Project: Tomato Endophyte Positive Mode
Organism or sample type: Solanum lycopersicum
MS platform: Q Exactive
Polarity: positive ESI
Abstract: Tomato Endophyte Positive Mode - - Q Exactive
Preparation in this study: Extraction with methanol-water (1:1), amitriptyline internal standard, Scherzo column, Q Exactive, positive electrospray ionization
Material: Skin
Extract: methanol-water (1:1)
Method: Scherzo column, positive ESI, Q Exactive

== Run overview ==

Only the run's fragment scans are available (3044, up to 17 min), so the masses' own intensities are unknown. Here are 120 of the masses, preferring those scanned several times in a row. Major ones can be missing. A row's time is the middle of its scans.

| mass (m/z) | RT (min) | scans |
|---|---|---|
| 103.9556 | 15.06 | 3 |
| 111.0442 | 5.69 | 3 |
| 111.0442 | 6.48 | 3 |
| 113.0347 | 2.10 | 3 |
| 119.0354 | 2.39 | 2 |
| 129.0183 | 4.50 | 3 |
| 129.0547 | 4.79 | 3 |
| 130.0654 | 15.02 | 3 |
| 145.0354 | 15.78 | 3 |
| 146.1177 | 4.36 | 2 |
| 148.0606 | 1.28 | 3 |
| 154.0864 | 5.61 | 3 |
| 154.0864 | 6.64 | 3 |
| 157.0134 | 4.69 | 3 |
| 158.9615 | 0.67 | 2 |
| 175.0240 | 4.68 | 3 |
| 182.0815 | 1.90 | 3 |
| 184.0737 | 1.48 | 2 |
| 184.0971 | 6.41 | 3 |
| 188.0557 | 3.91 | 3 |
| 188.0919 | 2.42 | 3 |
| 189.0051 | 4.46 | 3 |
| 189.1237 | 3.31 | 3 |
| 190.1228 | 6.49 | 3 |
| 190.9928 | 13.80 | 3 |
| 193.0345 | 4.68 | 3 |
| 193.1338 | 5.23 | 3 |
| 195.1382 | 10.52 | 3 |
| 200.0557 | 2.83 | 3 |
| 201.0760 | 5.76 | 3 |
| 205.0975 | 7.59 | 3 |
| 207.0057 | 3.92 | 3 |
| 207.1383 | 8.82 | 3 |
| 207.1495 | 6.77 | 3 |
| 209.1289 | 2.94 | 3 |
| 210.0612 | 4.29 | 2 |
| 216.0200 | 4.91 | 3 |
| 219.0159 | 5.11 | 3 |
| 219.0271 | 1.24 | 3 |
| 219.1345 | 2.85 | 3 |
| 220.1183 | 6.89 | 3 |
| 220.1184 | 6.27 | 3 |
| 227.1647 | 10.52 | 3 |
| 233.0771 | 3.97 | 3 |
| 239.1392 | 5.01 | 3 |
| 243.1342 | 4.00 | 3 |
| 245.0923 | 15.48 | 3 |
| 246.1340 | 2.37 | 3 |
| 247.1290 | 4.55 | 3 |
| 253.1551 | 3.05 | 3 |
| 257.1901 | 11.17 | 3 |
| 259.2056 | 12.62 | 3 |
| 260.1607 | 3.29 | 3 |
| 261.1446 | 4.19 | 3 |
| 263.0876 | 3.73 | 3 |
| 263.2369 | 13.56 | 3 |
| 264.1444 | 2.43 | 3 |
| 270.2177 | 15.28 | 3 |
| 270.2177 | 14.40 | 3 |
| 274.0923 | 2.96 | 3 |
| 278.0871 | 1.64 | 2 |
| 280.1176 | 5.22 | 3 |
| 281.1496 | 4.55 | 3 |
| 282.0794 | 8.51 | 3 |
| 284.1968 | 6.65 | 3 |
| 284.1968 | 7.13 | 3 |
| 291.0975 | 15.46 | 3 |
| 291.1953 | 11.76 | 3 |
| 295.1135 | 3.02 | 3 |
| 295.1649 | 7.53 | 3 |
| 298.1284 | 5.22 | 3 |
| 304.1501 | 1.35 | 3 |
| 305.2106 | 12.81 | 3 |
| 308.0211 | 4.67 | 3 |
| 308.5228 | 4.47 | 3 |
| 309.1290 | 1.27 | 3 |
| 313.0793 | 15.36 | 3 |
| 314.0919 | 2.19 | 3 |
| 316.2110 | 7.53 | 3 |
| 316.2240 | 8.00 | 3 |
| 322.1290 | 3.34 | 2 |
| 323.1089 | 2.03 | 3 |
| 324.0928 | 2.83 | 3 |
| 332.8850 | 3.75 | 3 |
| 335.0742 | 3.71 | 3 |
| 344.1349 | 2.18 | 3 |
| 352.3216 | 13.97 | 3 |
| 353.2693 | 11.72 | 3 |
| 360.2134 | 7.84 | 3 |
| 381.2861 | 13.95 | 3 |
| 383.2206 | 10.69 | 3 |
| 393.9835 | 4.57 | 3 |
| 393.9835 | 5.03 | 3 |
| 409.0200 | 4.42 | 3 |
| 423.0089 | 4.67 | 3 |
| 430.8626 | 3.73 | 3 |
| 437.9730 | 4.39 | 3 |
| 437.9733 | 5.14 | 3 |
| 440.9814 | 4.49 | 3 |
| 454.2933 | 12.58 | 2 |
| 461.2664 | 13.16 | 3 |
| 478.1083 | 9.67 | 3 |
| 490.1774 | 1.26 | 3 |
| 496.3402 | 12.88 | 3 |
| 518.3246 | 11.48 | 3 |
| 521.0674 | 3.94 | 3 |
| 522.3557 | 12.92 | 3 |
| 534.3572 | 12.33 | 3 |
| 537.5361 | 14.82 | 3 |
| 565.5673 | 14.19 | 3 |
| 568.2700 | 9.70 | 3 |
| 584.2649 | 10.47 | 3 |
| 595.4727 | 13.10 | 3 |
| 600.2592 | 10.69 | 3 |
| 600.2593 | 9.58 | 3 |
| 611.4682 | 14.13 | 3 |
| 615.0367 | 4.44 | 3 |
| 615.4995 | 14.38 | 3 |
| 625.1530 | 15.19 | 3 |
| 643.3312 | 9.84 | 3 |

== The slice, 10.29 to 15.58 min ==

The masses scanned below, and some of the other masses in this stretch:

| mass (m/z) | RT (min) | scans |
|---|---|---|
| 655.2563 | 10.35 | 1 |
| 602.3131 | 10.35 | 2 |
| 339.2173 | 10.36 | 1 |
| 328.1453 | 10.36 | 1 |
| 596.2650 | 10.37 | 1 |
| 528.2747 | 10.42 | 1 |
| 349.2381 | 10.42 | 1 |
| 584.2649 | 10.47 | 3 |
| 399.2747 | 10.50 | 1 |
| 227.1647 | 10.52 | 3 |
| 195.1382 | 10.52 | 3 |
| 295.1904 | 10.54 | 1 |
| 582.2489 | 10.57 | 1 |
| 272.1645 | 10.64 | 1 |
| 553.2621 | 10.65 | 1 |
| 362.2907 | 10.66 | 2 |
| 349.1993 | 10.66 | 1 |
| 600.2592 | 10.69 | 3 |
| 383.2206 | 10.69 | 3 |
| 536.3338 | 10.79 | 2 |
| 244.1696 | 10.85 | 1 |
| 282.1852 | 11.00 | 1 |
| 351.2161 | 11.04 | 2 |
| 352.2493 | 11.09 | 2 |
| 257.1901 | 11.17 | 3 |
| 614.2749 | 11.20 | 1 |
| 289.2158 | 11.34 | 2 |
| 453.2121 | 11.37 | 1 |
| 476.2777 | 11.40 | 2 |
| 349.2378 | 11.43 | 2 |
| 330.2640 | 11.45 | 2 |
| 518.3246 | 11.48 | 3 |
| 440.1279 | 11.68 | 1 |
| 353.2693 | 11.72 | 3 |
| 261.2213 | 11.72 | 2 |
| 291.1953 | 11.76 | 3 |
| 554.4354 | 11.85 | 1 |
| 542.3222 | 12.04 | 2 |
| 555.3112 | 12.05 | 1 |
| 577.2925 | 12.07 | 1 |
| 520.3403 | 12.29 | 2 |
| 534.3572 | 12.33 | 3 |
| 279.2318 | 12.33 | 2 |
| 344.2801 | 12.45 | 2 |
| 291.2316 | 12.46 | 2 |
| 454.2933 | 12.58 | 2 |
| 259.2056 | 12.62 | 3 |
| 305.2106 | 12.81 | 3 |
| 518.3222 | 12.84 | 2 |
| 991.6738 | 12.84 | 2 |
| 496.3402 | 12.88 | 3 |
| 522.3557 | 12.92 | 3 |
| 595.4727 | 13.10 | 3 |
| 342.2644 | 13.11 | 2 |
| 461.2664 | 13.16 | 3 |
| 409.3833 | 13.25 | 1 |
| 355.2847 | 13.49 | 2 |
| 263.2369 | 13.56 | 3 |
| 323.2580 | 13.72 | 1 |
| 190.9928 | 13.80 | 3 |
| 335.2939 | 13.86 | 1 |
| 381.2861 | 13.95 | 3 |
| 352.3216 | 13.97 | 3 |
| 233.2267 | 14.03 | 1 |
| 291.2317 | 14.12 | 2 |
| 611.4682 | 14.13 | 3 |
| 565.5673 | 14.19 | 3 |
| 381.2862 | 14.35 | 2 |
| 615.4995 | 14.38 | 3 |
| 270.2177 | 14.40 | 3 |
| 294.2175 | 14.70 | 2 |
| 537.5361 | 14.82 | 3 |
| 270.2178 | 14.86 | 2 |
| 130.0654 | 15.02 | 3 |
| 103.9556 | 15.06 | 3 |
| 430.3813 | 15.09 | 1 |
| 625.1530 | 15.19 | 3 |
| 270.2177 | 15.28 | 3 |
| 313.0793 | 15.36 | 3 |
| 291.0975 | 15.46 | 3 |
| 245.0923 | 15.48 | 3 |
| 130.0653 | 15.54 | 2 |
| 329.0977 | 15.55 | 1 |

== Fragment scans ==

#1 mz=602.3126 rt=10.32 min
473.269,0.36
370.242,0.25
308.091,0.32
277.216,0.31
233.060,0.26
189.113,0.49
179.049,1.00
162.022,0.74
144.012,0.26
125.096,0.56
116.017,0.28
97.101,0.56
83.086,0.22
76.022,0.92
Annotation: Likely formula C28H47N3O9S ([M+H]+, ion C28H48N3O9S+). Estimated probability 0.81. Class: Carboxylic acids and derivatives.
Annotated peaks: 76.022 C2H6NS+ | 83.086 C6H11+ | 97.101 C7H13+ | 116.017 C4H6NOS+ | 125.096 C8H13O+ | 144.012 C5H6NO2S+ | 162.022 C5H8NO3S+ | 189.113 C9H17O4+ | 277.216 C18H29O2+ | 473.269 C23H41N2O6S+

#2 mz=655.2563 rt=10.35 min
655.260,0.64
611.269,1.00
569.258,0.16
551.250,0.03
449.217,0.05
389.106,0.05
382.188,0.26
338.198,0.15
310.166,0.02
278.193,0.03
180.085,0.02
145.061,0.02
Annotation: Likely formula C29H44O15 ([M+Na]+, ion C29H44NaO15+). Estimated probability 0.96.
Annotated peaks: 389.106 C14H22NaO11+ | 569.258 C26H42NaO12+ | 611.269 C28H44NaO13+ | 655.260 precursor

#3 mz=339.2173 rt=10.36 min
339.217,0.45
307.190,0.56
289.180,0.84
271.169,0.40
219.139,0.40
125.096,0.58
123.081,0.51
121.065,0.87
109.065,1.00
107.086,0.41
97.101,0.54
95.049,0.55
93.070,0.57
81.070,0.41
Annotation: Ion formula C19H31O5+; adduct and structure open. Estimated probability 1.00.
Annotated peaks: 81.070 C6H9+ | 93.070 C7H9+ | 95.049 C6H7O+ | 97.101 C7H13+ | 107.086 C8H11+ | 109.065 C7H9O+ | 121.065 C8H9O+ | 123.081 C8H11O+ | 125.096 C8H13O+ | 219.139 C14H19O2+ | 271.169 C18H23O2+ | 289.180 C18H25O3+ | 307.190 C18H27O4+ | 339.217 precursor

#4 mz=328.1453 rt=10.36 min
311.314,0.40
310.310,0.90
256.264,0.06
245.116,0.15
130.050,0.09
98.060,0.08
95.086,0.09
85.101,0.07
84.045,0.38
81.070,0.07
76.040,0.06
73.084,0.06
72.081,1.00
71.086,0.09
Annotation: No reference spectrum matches. Formula: undetermined. Fragments with one fitting formula: 98.060 C5H8NO+, 95.086 C7H11+, 85.101 C6H13+, 84.045 C4H6NO+, 81.070 C6H9+, 76.040 C2H6NO2+, 72.081 C4H10N+, 71.086 C5H11+. Possible markers: 84.045 (glutamate or glutamine fragment).

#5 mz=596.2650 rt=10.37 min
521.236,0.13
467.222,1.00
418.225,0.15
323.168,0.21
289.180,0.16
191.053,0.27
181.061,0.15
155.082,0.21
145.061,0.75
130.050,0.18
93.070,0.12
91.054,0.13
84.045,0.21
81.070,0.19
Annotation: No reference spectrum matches. Formula: undetermined. Neutral losses: C5H7NO3 to 467.222. Fragments with one fitting formula: 155.082 C7H11N2O2+, 145.061 C5H9N2O3+, 130.050 C5H8NO3+, 93.070 C7H9+, 91.054 C7H7+, 84.045 C4H6NO+, 81.070 C6H9+. Possible markers: 84.045 (glutamate or glutamine fragment).

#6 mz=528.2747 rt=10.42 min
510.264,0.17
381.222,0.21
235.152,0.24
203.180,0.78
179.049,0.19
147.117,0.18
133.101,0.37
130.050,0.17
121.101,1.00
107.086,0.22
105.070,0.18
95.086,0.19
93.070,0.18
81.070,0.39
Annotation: Likely formula C25H41N3O7S ([M+H]+, ion C25H42N3O7S+). Estimated probability 0.94.
Annotated peaks: 81.070 C6H9+ | 93.070 C7H9+ | 95.086 C7H11+ | 105.070 C8H9+ | 107.086 C8H11+ | 121.101 C9H13+ | 130.050 C5H8NO3+ | 133.101 C10H13+ | 147.117 C11H15+ | 203.180 C15H23+ | 235.152 C15H23S+ | 381.222 C20H33N2O3S+ | 510.264 C25H40N3O6S+

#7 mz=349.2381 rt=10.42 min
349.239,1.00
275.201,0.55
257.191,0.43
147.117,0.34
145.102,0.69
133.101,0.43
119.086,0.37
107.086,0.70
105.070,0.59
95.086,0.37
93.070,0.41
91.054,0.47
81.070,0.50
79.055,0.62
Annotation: A weak lead: MG 18:4;O, C21H34O5, [M+H-H2O]+. Estimated probability 0.58.
Annotated peaks: 79.055 C6H7+ | 81.070 C6H9+ | 91.054 C7H7+ | 93.070 C7H9+ | 95.086 C7H11+ | 105.070 C8H9+ | 107.086 C8H11+ | 119.086 C9H11+ | 133.101 C10H13+ | 145.102 C11H13+ | 147.117 C11H15+ | 257.191 C18H25O+ | 275.201 C18H27O2+ | 349.239 precursor

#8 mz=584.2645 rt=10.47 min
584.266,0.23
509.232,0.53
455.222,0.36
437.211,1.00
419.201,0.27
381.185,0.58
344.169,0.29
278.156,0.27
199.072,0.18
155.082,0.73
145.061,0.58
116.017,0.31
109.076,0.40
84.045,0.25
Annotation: Ion formula probably C27H42N3O9S+. This ion alone may not settle the call. Estimated probability 0.55.
Annotated peaks: 84.045 C4H6NO+ | 109.076 C6H9N2+ | 116.017 C4H6NOS+ | 145.061 C5H9N2O3+ | 155.082 C7H11N2O2+ | 199.072 C8H11N2O4+ | 344.169 C20H26NO2S+ | 381.185 C19H29N2O4S+ | 419.201 C22H31N2O4S+ | 437.211 C22H33N2O5S+ | 455.222 C22H35N2O6S+ | 509.232 C25H37N2O7S+ | 584.266 precursor

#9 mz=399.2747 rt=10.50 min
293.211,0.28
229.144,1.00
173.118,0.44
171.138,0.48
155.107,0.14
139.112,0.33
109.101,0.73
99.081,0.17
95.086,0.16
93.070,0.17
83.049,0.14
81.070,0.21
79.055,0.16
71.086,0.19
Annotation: Likely formula C22H38O6 ([M+H]+, ion C22H39O6+). Estimated probability 0.73.
Annotated peaks: 71.086 C5H11+ | 79.055 C6H7+ | 81.070 C6H9+ | 83.049 C5H7O+ | 93.070 C7H9+ | 95.086 C7H11+ | 99.081 C6H11O+ | 109.101 C8H13+ | 139.112 C9H15O+ | 155.107 C9H15O2+ | 171.138 C10H19O2+ | 173.118 C9H17O3+ | 229.144 C12H21O4+ | 293.211 C18H29O3+

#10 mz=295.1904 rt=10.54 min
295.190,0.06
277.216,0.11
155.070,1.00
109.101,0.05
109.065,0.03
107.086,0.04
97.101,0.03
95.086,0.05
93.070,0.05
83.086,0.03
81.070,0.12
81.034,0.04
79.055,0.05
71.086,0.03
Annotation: Likely formula C17H26O4 ([M+H]+, ion C17H27O4+). Estimated probability 0.82.
Annotated peaks: 79.055 C6H7+ | 81.070 C6H9+ | 93.070 C7H9+ | 95.086 C7H11+ | 107.086 C8H11+ | 109.101 C8H13+ | 155.070 C8H11O3+ | 295.190 precursor

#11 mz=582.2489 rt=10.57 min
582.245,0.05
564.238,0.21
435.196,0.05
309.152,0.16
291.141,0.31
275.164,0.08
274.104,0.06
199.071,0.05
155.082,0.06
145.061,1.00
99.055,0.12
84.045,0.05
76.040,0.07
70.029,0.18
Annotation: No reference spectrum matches. Formula candidates: C27H40N3O9S+, score 0.29. Neutral losses: H2O to 564.238. Fragments with one fitting formula: 155.082 C7H11N2O2+, 145.061 C5H9N2O3+, 99.055 C4H7N2O+, 76.040 C2H6NO2+, 70.029 C3H4NO+.

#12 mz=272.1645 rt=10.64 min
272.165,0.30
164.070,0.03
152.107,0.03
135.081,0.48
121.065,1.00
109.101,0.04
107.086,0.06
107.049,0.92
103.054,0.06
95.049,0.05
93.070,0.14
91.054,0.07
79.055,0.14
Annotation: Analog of FA 10:3 amide of tyramine; mass difference -14.0157, -CH2. Formula C17H21NO2, [M+H]+. The link is tentative.
Annotated peaks: 79.055 C6H7+ | 91.054 C7H7+ | 93.070 C7H9+ | 95.049 C6H7O+ | 103.054 C8H7+ | 107.049 C7H7O+ | 107.086 C8H11+ | 109.101 C8H13+ | 121.065 C8H9O+ | 135.081 C9H11O+ | 152.107 C9H14NO+ | 164.070 C9H10NO2+ | 272.165 precursor

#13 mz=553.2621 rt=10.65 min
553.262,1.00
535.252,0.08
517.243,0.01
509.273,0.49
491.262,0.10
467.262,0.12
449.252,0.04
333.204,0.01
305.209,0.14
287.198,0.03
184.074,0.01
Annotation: Likely formula C26H42O11 ([M+Na]+, ion C26H42NaO11+). Estimated probability 0.98.
Annotated peaks: 287.198 C17H28NaO2+ | 305.209 C17H30NaO3+ | 449.252 C23H38NaO7+ | 467.262 C23H40NaO8+ | 491.262 C25H40NaO8+ | 509.273 C25H42NaO9+ | 535.252 C26H40NaO10+ | 553.262 precursor

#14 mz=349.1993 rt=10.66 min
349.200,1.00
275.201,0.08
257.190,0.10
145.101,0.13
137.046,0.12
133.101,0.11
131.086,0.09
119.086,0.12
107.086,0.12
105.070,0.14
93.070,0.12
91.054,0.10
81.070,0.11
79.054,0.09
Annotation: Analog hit: 3-HYDROXY-4-(SUCCIN-2-YL)-CARYOLANE delta-LACTONE | CC12CCC3C(CC3(C)C)C3(C1)OC(=O)CC(C(=O)O)C3CC2 | [M+H]+ | delta +27.9949 | +CO. Likely C20H28O5, observed as [M+H]+. The scaffold is a hypothesis.
Annotated peaks: 79.054 C6H7+ | 81.070 C6H9+ | 91.054 C7H7+ | 93.070 C7H9+ | 105.070 C8H9+ | 107.086 C8H11+ | 119.086 C9H11+ | 131.086 C10H11+ | 133.101 C10H13+ | 145.101 C11H13+ | 349.200 precursor

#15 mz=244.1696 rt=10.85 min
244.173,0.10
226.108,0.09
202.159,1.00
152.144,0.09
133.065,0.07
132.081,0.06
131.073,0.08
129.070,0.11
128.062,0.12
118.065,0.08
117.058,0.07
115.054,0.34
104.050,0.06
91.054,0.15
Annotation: Likely formula C16H21NO ([M+H]+, ion C16H22NO+). Estimated probability 0.70.
Annotated peaks: 91.054 C7H7+ | 104.050 C7H6N+ | 115.054 C9H7+ | 118.065 C8H8N+ | 128.062 C10H8+• | 129.070 C10H9+ | 132.081 C9H10N+ | 133.065 C9H9O+ | 152.144 C10H18N+ | 202.159 C14H20N+

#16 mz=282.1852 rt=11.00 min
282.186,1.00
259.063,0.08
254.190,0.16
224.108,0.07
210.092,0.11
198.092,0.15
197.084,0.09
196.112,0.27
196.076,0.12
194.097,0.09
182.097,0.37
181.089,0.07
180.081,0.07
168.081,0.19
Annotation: Likely formula C19H23NO ([M+H]+, ion C19H24NO+). Estimated probability 0.85.
Annotated peaks: 168.081 C12H10N+ | 180.081 C13H10N+ | 181.089 C13H11N+• | 182.097 C13H12N+ | 194.097 C14H12N+ | 196.076 C13H10NO+ | 196.112 C14H14N+ | 197.084 C13H11NO+• | 198.092 C13H12NO+ | 210.092 C14H12NO+ | 224.108 C15H14NO+ | 254.190 C18H24N+ | 282.186 precursor

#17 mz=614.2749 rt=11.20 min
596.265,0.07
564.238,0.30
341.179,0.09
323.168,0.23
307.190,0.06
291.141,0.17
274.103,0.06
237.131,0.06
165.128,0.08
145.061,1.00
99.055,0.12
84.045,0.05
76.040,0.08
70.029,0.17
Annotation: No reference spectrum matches. Formula: undetermined. Fragments with one fitting formula: 165.128 C11H17O+, 145.061 C5H9N2O3+, 99.055 C4H7N2O+, 84.045 C4H6NO+, 76.040 C2H6NO2+, 70.029 C3H4NO+.

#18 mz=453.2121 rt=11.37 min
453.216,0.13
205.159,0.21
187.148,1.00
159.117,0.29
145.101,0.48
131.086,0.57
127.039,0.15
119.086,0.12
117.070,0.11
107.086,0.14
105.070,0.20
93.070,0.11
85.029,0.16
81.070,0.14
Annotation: Ion formula C23H33O9+; adduct and structure open. Estimated probability 0.93.
Annotated peaks: 81.070 C6H9+ | 85.029 C4H5O2+ | 93.070 C7H9+ | 105.070 C8H9+ | 107.086 C8H11+ | 117.070 C9H9+ | 119.086 C9H11+ | 127.039 C6H7O3+ | 131.086 C10H11+ | 145.101 C11H13+ | 159.117 C12H15+ | 187.148 C14H19+ | 205.159 C14H21O+ | 453.216 precursor

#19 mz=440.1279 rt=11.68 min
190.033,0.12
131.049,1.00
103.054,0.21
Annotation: Ion formula probably C22H22N3O5S+. Estimated probability 0.81.
Annotated peaks: 103.054 C8H7+ | 131.049 C9H7O+ | 190.033 C10H8NOS+

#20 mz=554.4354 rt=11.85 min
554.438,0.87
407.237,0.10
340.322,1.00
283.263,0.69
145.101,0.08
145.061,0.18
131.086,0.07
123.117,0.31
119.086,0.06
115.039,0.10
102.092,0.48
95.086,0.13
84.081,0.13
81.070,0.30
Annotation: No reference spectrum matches. Formula: undetermined. Fragments with one fitting formula: 145.101 C11H13+, 145.061 C5H9N2O3+, 131.086 C10H11+, 123.117 C9H15+, 119.086 C9H11+, 115.039 C5H7O3+, 102.092 C5H12NO+, 95.086 C7H11+, 84.081 C5H10N+, 81.070 C6H9+.

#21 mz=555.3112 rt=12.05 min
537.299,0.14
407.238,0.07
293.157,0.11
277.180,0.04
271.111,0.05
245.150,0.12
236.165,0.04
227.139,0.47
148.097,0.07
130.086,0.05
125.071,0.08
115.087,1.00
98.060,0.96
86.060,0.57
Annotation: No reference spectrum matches. Formula candidates: C28H47N2O7S+, score 0.36. Neutral losses: H2O to 537.299. Fragments with one fitting formula: 148.097 C6H14NO3+, 130.086 C6H12NO2+, 125.071 C6H9N2O+, 115.087 C5H11N2O+, 98.060 C5H8NO+, 86.060 C4H8NO+.

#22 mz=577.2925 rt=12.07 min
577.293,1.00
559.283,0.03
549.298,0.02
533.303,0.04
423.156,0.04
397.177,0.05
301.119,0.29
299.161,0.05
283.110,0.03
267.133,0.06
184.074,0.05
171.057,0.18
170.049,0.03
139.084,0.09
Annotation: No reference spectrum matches. Formula candidates: C28H46N2NaO7S+, score 0.25. Neutral losses: H2O to 559.283, CO2 to 533.303.

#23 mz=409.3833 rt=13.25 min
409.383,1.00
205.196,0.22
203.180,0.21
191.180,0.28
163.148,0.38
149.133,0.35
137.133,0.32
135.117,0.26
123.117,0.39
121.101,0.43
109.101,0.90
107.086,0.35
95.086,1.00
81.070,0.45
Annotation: Ion formula C30H49+; adduct and structure open. Estimated probability 1.00.
Annotated peaks: 81.070 C6H9+ | 95.086 C7H11+ | 107.086 C8H11+ | 109.101 C8H13+ | 121.101 C9H13+ | 123.117 C9H15+ | 135.117 C10H15+ | 137.133 C10H17+ | 149.133 C11H17+ | 163.148 C12H19+ | 191.180 C14H23+ | 203.180 C15H23+ | 205.196 C15H25+ | 409.383 precursor

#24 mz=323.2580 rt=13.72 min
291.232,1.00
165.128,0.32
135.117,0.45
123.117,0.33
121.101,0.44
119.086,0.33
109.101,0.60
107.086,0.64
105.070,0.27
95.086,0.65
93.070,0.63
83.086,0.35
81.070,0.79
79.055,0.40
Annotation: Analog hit: FA 18:2;O | [M+H]+ | delta +26.0157 | +C2H2. That gives C20H34O3 ([M+H]+). Treat the relationship as a lead only.
Annotated peaks: 79.055 C6H7+ | 81.070 C6H9+ | 83.086 C6H11+ | 93.070 C7H9+ | 95.086 C7H11+ | 105.070 C8H9+ | 107.086 C8H11+ | 109.101 C8H13+ | 119.086 C9H11+ | 121.101 C9H13+ | 123.117 C9H15+ | 135.117 C10H15+ | 165.128 C11H17O+

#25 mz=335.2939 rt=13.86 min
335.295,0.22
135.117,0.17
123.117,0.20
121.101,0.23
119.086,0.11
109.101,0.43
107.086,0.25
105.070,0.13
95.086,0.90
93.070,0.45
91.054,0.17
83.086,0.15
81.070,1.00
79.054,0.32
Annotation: Ion formula C22H39O2+; adduct and structure open. Estimated probability 1.00.
Annotated peaks: 79.054 C6H7+ | 81.070 C6H9+ | 83.086 C6H11+ | 91.054 C7H7+ | 93.070 C7H9+ | 95.086 C7H11+ | 105.070 C8H9+ | 107.086 C8H11+ | 109.101 C8H13+ | 119.086 C9H11+ | 121.101 C9H13+ | 123.117 C9H15+ | 135.117 C10H15+ | 335.295 precursor

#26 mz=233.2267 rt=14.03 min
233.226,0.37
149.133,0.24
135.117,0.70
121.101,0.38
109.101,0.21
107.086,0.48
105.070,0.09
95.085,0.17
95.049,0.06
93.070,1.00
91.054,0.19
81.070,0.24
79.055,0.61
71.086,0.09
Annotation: Ion formula C17H29+; adduct and structure open. Estimated probability 1.00.
Annotated peaks: 71.086 C5H11+ | 79.055 C6H7+ | 81.070 C6H9+ | 91.054 C7H7+ | 93.070 C7H9+ | 95.085 C7H11+ | 105.070 C8H9+ | 107.086 C8H11+ | 109.101 C8H13+ | 121.101 C9H13+ | 135.117 C10H15+ | 149.133 C11H17+ | 233.226 precursor

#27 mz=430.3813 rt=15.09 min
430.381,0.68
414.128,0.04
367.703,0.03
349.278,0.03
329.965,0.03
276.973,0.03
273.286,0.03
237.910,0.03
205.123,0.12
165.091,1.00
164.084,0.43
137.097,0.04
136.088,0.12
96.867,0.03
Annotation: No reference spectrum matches. Formula candidates: C25H53NO2P+, score 0.20.

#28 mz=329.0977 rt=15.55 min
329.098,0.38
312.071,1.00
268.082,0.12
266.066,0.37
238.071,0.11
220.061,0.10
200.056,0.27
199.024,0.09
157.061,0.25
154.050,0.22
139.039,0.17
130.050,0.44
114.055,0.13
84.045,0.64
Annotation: Likely formula C13H16N2O8 ([M+H]+, ion C13H17N2O8+). Estimated probability 0.98. Class: Carboxylic acids and derivatives.
Annotated peaks: 84.045 C4H6NO+ | 114.055 C5H8NO2+ | 130.050 C5H8NO3+ | 139.039 C7H7O3+ | 154.050 C7H8NO3+ | 157.061 C6H9N2O3+ | 199.024 C8H7O6+ | 200.056 C8H10NO5+ | 220.061 C11H10NO4+ | 238.071 C11H12NO5+ | 266.066 C12H12NO6+ | 268.082 C12H14NO6+ | 312.071 C13H14NO8+ | 329.098 precursor

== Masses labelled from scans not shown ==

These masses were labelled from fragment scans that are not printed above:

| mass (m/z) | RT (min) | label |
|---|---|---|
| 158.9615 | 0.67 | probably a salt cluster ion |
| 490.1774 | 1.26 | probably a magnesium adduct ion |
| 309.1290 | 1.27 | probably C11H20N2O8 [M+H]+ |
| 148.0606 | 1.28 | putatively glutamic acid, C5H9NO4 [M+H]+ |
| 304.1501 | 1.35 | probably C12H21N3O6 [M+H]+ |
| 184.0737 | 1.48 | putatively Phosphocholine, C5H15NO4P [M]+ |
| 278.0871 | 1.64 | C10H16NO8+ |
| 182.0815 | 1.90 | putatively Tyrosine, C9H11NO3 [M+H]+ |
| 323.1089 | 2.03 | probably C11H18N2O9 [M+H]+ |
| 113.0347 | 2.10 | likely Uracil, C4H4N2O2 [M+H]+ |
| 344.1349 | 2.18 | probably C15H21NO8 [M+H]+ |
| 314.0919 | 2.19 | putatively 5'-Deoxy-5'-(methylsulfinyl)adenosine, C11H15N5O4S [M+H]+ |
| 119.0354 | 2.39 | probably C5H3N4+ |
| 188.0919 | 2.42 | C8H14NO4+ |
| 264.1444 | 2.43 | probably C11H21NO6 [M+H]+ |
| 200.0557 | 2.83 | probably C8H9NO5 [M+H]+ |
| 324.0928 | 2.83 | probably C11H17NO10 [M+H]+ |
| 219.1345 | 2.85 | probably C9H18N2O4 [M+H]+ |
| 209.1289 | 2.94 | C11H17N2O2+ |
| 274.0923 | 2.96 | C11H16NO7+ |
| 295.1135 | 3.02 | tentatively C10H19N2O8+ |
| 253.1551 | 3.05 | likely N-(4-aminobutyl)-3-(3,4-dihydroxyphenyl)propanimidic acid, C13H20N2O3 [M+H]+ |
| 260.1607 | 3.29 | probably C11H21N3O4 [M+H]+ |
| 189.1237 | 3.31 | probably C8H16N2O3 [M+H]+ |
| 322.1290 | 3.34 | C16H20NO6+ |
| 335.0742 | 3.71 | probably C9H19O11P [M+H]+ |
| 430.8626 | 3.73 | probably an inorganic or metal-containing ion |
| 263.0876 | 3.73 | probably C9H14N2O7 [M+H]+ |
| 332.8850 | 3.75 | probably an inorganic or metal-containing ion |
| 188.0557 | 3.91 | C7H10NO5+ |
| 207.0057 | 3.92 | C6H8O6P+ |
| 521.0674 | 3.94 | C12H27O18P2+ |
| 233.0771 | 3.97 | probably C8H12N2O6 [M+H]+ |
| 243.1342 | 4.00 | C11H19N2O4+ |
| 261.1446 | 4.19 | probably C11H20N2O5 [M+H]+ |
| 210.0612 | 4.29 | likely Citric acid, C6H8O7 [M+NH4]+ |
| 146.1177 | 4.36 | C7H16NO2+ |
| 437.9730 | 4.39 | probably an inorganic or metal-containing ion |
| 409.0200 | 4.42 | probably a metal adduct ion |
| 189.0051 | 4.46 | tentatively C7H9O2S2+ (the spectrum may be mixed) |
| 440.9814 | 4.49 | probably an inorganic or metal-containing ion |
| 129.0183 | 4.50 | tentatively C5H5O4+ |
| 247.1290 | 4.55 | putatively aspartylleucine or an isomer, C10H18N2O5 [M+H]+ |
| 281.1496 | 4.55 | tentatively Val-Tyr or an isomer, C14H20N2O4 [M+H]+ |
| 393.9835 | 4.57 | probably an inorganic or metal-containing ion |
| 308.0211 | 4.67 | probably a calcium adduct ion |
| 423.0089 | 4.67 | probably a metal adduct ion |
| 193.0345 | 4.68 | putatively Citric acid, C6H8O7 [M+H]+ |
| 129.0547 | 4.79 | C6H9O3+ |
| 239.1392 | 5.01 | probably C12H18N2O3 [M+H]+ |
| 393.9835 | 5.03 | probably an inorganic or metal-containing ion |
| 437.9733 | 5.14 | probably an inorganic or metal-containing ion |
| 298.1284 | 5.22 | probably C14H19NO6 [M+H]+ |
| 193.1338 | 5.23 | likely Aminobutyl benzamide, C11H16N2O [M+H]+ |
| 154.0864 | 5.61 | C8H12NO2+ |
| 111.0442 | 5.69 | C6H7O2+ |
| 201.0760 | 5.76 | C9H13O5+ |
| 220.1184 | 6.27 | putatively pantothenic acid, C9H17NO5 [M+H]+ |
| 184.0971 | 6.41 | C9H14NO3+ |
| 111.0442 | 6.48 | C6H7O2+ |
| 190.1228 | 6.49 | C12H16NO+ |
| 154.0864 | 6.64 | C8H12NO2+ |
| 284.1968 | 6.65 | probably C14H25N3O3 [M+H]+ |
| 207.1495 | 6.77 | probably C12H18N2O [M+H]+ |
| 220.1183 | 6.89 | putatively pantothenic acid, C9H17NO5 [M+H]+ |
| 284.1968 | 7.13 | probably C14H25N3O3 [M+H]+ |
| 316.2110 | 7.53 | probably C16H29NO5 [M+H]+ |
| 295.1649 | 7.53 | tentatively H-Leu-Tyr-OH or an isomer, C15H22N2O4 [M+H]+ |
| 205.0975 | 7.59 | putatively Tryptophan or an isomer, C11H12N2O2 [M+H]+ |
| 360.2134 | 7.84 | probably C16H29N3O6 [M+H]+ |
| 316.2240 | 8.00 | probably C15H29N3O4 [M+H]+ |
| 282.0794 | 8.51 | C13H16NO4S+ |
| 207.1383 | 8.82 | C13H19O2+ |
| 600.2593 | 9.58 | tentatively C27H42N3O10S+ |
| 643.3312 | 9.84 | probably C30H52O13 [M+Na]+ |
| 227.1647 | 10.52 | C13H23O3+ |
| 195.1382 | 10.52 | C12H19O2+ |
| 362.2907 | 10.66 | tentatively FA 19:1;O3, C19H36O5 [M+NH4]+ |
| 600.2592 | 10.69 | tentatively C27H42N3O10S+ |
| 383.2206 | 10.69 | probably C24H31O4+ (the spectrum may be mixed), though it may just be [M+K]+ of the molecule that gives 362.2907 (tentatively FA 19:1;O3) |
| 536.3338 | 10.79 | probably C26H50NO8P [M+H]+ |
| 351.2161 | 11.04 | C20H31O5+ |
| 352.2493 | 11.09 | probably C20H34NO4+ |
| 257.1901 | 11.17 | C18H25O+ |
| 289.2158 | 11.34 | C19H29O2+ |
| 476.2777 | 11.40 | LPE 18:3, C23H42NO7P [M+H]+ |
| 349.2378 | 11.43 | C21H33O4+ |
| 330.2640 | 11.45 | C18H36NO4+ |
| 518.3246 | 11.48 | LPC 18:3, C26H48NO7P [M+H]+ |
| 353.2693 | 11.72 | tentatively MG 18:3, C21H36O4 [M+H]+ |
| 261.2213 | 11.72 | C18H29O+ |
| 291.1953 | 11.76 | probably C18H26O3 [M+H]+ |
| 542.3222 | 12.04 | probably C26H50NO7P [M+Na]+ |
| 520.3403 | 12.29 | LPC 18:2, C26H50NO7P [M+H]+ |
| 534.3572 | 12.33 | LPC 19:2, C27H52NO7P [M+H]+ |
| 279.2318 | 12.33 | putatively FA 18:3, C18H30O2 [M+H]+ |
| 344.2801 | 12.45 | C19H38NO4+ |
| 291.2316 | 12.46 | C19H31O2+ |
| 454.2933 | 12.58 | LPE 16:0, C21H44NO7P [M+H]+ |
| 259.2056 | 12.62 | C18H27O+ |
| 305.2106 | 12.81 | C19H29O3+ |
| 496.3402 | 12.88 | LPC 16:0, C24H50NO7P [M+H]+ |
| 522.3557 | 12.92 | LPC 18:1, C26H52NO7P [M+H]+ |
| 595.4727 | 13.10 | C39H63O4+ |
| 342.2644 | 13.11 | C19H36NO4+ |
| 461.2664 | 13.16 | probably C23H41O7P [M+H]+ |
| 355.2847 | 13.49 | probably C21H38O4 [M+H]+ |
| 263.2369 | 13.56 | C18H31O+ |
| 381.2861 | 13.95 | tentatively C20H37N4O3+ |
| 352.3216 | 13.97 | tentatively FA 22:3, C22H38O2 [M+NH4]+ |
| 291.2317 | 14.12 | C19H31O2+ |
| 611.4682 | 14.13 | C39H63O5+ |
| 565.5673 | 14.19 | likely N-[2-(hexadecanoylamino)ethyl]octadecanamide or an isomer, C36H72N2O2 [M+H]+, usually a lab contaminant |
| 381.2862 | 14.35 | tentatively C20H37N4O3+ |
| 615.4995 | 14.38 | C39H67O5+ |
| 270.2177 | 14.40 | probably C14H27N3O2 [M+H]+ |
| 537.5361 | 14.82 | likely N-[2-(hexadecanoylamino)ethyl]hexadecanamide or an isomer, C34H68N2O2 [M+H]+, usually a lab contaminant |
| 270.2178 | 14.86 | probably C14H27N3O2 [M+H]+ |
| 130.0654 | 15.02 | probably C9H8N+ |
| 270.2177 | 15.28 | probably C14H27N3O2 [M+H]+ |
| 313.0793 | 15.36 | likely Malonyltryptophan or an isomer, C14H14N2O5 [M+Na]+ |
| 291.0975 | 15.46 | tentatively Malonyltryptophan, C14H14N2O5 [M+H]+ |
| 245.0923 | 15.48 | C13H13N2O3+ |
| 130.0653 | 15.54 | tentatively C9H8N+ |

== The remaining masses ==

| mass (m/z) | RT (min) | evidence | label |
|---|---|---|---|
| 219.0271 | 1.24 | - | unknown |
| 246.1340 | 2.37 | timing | probably [M+H-H2O]+ of the molecule that gives 264.1444 (C11H21NO6) |
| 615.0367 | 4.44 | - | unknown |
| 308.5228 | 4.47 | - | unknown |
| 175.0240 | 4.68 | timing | probably [M+H-H2O]+ of the molecule that gives 193.0345 (putatively Citric acid) |
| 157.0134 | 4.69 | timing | probably [M+H-2H2O]+ of the molecule that gives 193.0345 (putatively Citric acid) |
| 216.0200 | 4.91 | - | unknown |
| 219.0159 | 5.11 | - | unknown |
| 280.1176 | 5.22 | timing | probably [M+H-H2O]+ of the molecule that gives 298.1284 (C14H19NO6) |
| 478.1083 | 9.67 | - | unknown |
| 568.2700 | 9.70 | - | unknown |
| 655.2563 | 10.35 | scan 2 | probably C29H44O15 [M+Na]+ |
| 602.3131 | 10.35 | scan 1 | probably C28H47N3O9S [M+H]+ |
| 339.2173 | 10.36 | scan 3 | C19H31O5+ |
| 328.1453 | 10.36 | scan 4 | unknown |
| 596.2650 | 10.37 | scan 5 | unknown |
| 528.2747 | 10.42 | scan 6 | probably C25H41N3O7S [M+H]+ |
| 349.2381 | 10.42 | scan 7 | tentatively MG 18:4;O, C21H34O5 [M+H-H2O]+ |
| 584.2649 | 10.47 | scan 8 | tentatively C27H42N3O9S+ |
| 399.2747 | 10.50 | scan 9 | probably C22H38O6 [M+H]+ |
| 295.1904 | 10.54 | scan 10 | probably C17H26O4 [M+H]+ |
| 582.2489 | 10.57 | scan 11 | unknown |
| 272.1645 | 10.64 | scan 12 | probably C17H21NO2 [M+H]+ |
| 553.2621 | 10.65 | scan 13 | probably C26H42O11 [M+Na]+ |
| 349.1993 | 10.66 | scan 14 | probably C20H28O5 [M+H]+ |
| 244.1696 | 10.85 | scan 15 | probably C16H21NO [M+H]+ |
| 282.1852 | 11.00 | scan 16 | probably C19H23NO [M+H]+ |
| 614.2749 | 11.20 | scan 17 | unknown |
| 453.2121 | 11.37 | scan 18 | C23H33O9+ |
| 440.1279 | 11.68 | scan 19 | tentatively C22H22N3O5S+ |
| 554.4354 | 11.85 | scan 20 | unknown |
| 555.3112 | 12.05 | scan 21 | unknown |
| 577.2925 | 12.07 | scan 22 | unknown |
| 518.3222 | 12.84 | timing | probably [M+Na]+ of the molecule that gives 496.3402 (LPC 16:0) |
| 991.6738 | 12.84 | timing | probably [2M+H]+ of the molecule that gives 496.3402 (LPC 16:0) |
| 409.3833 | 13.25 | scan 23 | C30H49+ |
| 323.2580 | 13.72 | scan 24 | probably C20H34O3 [M+H]+ |
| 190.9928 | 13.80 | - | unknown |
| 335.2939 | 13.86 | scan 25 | C22H39O2+ |
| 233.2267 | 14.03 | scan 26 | C17H29+ |
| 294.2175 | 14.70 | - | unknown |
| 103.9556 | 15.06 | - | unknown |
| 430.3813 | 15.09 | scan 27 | unknown |
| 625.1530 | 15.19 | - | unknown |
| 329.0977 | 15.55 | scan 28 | probably C13H16N2O8 [M+H]+ |
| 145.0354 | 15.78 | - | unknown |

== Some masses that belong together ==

- At 2.43 min, 2 masses probably come from one molecule, C11H21NO6: 264.1444 [M+H]+ and 246.1340 [M+H-H2O]+.
- At 4.68 min, 3 masses probably come from one molecule, putatively Citric acid (C6H8O7): 193.0345 [M+H]+, 175.0240 [M+H-H2O]+ and 157.0134 [M+H-2H2O]+.
- At 5.22 min, 2 masses probably come from one molecule, C14H19NO6: 298.1284 [M+H]+ and 280.1176 [M+H-H2O]+.
- At 12.88 min, 3 masses probably come from one molecule, LPC 16:0 (C24H50NO7P): 496.3402 [M+H]+, 518.3222 [M+Na]+ and 991.6738 [2M+H]+.